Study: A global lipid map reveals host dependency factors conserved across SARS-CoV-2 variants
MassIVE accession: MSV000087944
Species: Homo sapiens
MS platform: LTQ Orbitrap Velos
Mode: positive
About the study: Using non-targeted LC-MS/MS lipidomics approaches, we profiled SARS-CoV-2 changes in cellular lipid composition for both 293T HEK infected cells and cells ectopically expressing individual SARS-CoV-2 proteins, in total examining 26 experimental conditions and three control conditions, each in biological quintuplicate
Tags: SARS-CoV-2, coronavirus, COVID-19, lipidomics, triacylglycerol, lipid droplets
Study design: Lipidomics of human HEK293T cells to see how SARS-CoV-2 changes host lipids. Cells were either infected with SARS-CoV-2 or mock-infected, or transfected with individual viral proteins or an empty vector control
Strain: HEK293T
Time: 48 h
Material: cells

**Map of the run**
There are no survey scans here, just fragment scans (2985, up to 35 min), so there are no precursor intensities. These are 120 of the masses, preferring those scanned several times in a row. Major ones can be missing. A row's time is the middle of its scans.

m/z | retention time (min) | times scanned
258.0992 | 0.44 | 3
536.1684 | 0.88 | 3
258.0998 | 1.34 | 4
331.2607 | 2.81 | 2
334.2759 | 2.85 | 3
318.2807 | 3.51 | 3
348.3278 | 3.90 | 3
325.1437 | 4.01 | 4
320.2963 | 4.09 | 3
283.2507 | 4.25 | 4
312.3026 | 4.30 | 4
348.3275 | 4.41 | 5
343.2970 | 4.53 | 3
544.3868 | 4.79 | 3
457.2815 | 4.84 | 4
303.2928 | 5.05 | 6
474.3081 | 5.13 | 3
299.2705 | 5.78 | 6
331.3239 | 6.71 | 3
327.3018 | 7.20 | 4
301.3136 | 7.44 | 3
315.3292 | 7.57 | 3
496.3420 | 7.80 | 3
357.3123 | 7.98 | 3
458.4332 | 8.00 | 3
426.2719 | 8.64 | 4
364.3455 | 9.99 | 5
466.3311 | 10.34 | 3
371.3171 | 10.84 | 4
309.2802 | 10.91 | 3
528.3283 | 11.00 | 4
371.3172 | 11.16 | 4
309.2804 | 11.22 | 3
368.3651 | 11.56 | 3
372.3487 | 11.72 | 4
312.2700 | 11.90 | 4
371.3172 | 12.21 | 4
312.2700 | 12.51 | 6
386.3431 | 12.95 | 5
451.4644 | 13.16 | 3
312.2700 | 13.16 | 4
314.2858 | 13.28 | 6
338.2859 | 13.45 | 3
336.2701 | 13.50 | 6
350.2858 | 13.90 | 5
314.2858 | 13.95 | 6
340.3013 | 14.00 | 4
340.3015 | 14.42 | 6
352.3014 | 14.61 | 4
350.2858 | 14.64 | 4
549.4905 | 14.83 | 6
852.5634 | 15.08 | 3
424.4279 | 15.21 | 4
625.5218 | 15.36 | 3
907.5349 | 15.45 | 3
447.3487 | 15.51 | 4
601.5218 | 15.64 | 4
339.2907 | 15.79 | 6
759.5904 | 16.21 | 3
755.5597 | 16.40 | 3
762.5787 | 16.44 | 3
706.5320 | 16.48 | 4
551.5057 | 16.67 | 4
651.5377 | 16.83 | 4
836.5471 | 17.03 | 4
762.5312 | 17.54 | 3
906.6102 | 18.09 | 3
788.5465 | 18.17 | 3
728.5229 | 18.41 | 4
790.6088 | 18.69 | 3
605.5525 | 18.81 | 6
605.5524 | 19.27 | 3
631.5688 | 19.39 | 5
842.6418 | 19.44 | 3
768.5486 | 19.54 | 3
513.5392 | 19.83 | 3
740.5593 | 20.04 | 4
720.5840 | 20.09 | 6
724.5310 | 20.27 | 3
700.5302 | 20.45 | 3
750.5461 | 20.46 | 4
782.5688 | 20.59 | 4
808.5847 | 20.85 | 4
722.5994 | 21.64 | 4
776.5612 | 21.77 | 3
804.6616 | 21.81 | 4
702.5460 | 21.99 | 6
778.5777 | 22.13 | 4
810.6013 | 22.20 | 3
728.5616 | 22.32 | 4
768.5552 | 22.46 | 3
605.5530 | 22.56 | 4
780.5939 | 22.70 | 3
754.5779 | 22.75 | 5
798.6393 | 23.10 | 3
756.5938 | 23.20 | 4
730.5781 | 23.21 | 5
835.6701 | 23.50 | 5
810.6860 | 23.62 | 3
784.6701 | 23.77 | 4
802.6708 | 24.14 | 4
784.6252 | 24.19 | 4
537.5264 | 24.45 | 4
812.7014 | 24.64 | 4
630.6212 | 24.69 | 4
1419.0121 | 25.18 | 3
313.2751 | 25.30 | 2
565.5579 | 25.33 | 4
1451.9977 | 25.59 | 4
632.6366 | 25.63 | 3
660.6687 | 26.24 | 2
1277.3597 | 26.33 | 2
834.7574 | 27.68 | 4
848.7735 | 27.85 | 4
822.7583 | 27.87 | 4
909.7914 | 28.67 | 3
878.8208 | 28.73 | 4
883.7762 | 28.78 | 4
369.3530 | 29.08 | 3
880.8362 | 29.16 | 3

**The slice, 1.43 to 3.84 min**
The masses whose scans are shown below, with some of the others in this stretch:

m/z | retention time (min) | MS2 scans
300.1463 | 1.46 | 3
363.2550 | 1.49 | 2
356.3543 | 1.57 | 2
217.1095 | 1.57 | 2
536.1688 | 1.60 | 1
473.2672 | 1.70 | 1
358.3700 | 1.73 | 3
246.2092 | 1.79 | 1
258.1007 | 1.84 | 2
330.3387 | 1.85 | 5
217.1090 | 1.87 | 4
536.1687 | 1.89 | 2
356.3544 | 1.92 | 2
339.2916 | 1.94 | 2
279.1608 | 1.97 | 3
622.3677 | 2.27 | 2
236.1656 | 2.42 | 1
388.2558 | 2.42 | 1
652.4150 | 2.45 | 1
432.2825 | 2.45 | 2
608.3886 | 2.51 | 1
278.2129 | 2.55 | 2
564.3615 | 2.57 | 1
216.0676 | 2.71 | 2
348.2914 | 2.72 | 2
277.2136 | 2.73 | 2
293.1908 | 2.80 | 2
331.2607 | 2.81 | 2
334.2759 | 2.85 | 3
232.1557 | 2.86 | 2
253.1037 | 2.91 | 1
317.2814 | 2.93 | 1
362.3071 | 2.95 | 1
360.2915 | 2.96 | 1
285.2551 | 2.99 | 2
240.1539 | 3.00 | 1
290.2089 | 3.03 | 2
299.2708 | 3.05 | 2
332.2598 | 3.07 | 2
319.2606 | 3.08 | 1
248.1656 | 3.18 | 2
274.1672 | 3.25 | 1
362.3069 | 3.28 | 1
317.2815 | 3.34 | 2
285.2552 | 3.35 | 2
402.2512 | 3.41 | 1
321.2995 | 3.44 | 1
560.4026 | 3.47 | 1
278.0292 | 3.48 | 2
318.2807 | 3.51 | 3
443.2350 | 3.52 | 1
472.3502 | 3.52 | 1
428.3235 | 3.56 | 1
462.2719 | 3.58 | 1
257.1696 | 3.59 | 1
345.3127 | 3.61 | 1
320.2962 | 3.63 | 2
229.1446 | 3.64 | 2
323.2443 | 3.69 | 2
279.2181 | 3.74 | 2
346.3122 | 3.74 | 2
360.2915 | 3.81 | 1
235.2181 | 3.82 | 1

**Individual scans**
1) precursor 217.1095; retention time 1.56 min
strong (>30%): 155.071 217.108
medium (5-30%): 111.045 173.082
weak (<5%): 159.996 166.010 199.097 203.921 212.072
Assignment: Fragments with one fitting formula: 155.071 C8H11O3+, 111.045 C6H7O2+.

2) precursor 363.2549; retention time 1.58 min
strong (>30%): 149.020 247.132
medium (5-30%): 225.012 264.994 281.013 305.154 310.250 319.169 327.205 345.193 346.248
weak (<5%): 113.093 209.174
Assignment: Ion formula probably C22H35O4+. A better scan would help confirm this.

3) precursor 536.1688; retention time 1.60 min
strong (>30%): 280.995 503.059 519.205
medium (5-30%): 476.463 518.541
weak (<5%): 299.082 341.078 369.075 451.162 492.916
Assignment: Likely siloxane background ion. A better scan would help confirm this. Confidence 0.92.

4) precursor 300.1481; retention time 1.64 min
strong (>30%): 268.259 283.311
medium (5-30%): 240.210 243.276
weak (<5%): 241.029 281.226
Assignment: Ion formula probably C14H23ClN3O2+. A better scan would help confirm this. Some main peaks are unassigned, so the spectrum may be mixed.

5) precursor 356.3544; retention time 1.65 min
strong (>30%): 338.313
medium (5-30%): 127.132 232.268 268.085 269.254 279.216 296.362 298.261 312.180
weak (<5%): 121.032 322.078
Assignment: The ion is C22H46NO2+. A better scan would help confirm this. Some main peaks are unassigned, so the spectrum may be mixed.

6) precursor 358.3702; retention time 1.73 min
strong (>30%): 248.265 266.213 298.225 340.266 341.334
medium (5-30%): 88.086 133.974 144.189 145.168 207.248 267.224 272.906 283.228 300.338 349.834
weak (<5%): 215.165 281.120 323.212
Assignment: Ion formula probably C22H48NO2+. A better scan would help confirm this. Some main peaks are unassigned, so the spectrum may be mixed.

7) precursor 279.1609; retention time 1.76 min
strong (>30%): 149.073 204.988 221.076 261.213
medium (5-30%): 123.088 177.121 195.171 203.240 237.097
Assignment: Ion formula probably C16H23O4+. A better scan would help confirm this. Some main peaks are unassigned, so the spectrum may be mixed.

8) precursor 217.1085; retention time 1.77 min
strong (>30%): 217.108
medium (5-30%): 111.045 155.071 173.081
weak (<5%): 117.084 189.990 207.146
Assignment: Candidate ion formulas, none certain: C10H17O5+ 0.30. Fragments with one fitting formula: 155.071 C8H11O3+, 111.045 C6H7O2+.

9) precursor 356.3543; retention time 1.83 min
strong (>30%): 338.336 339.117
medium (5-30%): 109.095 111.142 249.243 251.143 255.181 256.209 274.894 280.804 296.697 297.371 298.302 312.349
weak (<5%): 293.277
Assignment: Ion formula probably C22H46NO2+. A better scan would help confirm this. Some main peaks are unassigned, so the spectrum may be mixed.

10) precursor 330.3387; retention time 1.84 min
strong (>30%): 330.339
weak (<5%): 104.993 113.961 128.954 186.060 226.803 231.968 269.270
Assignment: Ion formula probably C20H44NO2+. A better scan would help confirm this.

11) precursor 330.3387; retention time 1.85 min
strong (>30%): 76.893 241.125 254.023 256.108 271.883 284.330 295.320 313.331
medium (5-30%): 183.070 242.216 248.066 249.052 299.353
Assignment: Ion formula probably C20H44NO2+. A better scan would help confirm this. Some main peaks are unassigned, so the spectrum may be mixed.

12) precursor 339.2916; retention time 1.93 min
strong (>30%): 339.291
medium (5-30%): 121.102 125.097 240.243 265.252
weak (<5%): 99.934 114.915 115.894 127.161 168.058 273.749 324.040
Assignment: Ion formula probably C21H39O3+. A better scan would help confirm this.

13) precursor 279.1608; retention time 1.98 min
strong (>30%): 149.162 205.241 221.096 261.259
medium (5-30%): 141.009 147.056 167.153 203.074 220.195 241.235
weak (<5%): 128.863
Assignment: Ion formula probably C16H23O4+. A better scan would help confirm this. Some main peaks are unassigned, so the spectrum may be mixed.

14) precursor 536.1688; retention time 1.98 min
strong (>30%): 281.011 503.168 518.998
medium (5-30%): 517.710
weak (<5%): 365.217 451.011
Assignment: Likely siloxane background ion. A better scan would help confirm this. Confidence 0.91.

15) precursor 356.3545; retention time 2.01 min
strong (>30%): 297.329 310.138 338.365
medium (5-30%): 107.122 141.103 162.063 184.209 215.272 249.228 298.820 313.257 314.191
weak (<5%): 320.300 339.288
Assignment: Ion formula probably C22H46NO2+. A better scan would help confirm this. Some main peaks are unassigned, so the spectrum may be mixed.

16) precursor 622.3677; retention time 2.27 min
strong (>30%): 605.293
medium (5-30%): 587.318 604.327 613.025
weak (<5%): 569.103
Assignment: Ion formula probably C26H56NO15+. Another ion of the same compound would help confirm this. Some main peaks are unassigned, so the spectrum may be mixed.

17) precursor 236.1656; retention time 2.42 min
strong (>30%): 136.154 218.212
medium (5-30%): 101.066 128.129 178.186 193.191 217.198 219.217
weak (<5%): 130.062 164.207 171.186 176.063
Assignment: Ion formula probably C14H22NO2+. Some main peaks are unassigned, so the spectrum may be mixed.

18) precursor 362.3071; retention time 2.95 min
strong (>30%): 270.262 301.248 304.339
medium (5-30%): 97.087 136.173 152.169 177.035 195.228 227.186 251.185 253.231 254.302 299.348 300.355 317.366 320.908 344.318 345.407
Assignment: The ion is C23H40NO2+. A better scan would help confirm this. Some main peaks are unassigned, so the spectrum may be mixed.

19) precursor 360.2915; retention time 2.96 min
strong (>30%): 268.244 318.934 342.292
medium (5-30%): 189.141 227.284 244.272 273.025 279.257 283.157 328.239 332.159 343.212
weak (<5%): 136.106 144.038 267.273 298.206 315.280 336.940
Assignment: The ion is C23H38NO2+. A better scan would help confirm this. Some main peaks are unassigned, so the spectrum may be mixed.

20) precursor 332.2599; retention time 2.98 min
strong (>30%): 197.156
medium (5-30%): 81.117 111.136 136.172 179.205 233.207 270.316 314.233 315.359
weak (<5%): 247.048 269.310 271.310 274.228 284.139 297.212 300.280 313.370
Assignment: The ion is C21H34NO2+. Confidence 0.90.
Structure candidates for C21H30O2 [M+NH4]+, most likely first:
- delta9-Tetrahydrocannabinol, CCCCCc1cc(O)c2c(c1)OC(C)(C)C1CCC(C)=CC21, p=0.07
- progesterone, CC(=O)C1CCC2C3CCC4=CC(=O)CCC4(C)C3CCC12C, p=0.03
- something else, p=0.90
Peak assignments:
- 197.156: C12H21O2+ (loss of C9H13N)

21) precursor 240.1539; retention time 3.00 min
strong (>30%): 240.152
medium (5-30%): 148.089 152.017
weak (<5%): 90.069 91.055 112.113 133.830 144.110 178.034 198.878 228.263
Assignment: Fragments with one fitting formula: 112.113 C7H14N+, 91.055 C7H7+.

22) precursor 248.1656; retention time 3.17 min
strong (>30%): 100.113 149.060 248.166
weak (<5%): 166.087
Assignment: C15H22NO2+; most likely C15H21NO2 as [M+H]+. No structure assigned. Confidence 0.94. Likely class: Organooxygen compounds.
Peak assignments:
- 100.113: C6H14N+ (loss of C9H8O2)
- 149.060: C9H9O2+ (loss of C6H13N)
- 166.087: C9H12NO2+ (loss of C6H10)
- 248.166: C15H22NO2+ precursor

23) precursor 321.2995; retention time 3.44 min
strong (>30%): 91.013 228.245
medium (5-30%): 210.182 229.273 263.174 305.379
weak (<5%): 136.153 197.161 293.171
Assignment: Ion formula probably C21H38NO+. The selected precursor is its M+1 isotope peak. Confidence 0.67.

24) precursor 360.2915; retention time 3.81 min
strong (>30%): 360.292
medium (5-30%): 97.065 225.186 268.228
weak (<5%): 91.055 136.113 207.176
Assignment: The ion is C23H38NO2+. Confidence 0.99. Likely class: Benzene and substituted derivatives.
Peak assignments:
- 91.055: C7H7+
- 97.065: C6H9O+
- 207.176: C14H23O+ (loss of C9H15NO)
- 225.186: C14H25O2+ (loss of C9H13N)
- 268.228: C16H30NO2+ (loss of C7H8)
- 360.292: C23H38NO2+ precursor

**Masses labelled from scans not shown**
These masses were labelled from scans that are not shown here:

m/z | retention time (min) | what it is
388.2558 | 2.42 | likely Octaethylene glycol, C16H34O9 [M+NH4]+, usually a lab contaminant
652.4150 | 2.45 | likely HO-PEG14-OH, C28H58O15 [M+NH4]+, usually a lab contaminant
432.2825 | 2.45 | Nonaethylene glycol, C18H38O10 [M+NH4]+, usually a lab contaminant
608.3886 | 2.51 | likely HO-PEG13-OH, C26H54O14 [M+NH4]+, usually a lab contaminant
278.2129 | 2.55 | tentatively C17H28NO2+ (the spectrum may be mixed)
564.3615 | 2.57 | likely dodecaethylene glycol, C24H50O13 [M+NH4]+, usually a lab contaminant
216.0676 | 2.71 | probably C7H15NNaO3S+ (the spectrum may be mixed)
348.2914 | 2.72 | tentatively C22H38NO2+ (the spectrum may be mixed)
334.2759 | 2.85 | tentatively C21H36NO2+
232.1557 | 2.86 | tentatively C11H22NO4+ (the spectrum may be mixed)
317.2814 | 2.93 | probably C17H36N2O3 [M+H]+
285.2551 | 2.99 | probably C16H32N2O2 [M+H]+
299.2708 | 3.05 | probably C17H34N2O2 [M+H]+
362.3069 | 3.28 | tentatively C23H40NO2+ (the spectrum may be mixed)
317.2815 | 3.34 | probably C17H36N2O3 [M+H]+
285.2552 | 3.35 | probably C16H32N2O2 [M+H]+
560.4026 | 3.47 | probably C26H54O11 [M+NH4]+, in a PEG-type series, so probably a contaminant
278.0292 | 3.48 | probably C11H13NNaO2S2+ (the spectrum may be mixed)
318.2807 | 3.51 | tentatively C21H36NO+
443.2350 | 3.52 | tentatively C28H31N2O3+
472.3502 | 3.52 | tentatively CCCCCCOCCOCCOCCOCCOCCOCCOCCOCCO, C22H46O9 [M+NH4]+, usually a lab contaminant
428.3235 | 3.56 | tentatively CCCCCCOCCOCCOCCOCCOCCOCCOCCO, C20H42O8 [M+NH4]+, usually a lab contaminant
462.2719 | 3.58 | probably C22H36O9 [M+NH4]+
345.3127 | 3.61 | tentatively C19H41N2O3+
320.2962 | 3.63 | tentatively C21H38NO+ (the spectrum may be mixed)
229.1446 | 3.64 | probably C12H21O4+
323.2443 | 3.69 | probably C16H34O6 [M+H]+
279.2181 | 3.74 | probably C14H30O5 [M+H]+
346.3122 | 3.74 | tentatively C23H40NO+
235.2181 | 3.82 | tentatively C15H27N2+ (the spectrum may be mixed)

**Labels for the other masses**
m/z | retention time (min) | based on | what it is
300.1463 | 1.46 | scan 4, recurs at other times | tentatively C14H23ClN3O2+ (the spectrum may be mixed) (perhaps background, or a peak's tail)
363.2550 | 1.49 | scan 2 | tentatively C22H35O4+
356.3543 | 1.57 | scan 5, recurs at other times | probably C22H46NO2+ (the spectrum may be mixed) (perhaps background, or a peak's tail)
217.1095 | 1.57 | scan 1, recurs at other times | not assigned (perhaps background, or a peak's tail)
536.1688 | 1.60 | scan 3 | probably a siloxane background ion
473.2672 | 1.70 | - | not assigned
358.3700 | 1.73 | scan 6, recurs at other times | tentatively C22H48NO2+ (the spectrum may be mixed) (perhaps background, or a peak's tail)
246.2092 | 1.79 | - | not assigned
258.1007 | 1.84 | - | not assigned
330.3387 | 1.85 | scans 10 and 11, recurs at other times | tentatively C20H44NO2+ (perhaps background, or a peak's tail)
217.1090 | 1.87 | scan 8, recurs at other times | not assigned (perhaps background, or a peak's tail)
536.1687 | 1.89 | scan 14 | probably a siloxane background ion
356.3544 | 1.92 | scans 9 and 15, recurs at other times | tentatively C22H46NO2+ (the spectrum may be mixed) (perhaps background, or a peak's tail)
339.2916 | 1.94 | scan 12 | tentatively C21H39O3+
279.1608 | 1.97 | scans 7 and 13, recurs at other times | tentatively C16H23O4+ (the spectrum may be mixed) (perhaps background, or a peak's tail)
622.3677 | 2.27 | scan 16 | tentatively C26H56NO15+ (the spectrum may be mixed)
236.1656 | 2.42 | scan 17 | tentatively C14H22NO2+ (the spectrum may be mixed)
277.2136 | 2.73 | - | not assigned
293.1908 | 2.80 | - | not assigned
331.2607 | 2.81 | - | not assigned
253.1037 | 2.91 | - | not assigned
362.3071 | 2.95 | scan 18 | probably C23H40NO2+ (the spectrum may be mixed)
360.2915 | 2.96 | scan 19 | probably C23H38NO2+ (the spectrum may be mixed)
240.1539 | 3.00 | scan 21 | not assigned
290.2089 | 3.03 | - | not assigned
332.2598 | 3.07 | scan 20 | C21H34NO2+
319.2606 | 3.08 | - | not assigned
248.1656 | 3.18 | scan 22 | probably C15H21NO2 [M+H]+
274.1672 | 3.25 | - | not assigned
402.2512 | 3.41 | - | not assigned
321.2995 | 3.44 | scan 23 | perhaps an isotope peak of C21H38NO+
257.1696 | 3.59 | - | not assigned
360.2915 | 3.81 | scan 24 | C23H38NO2+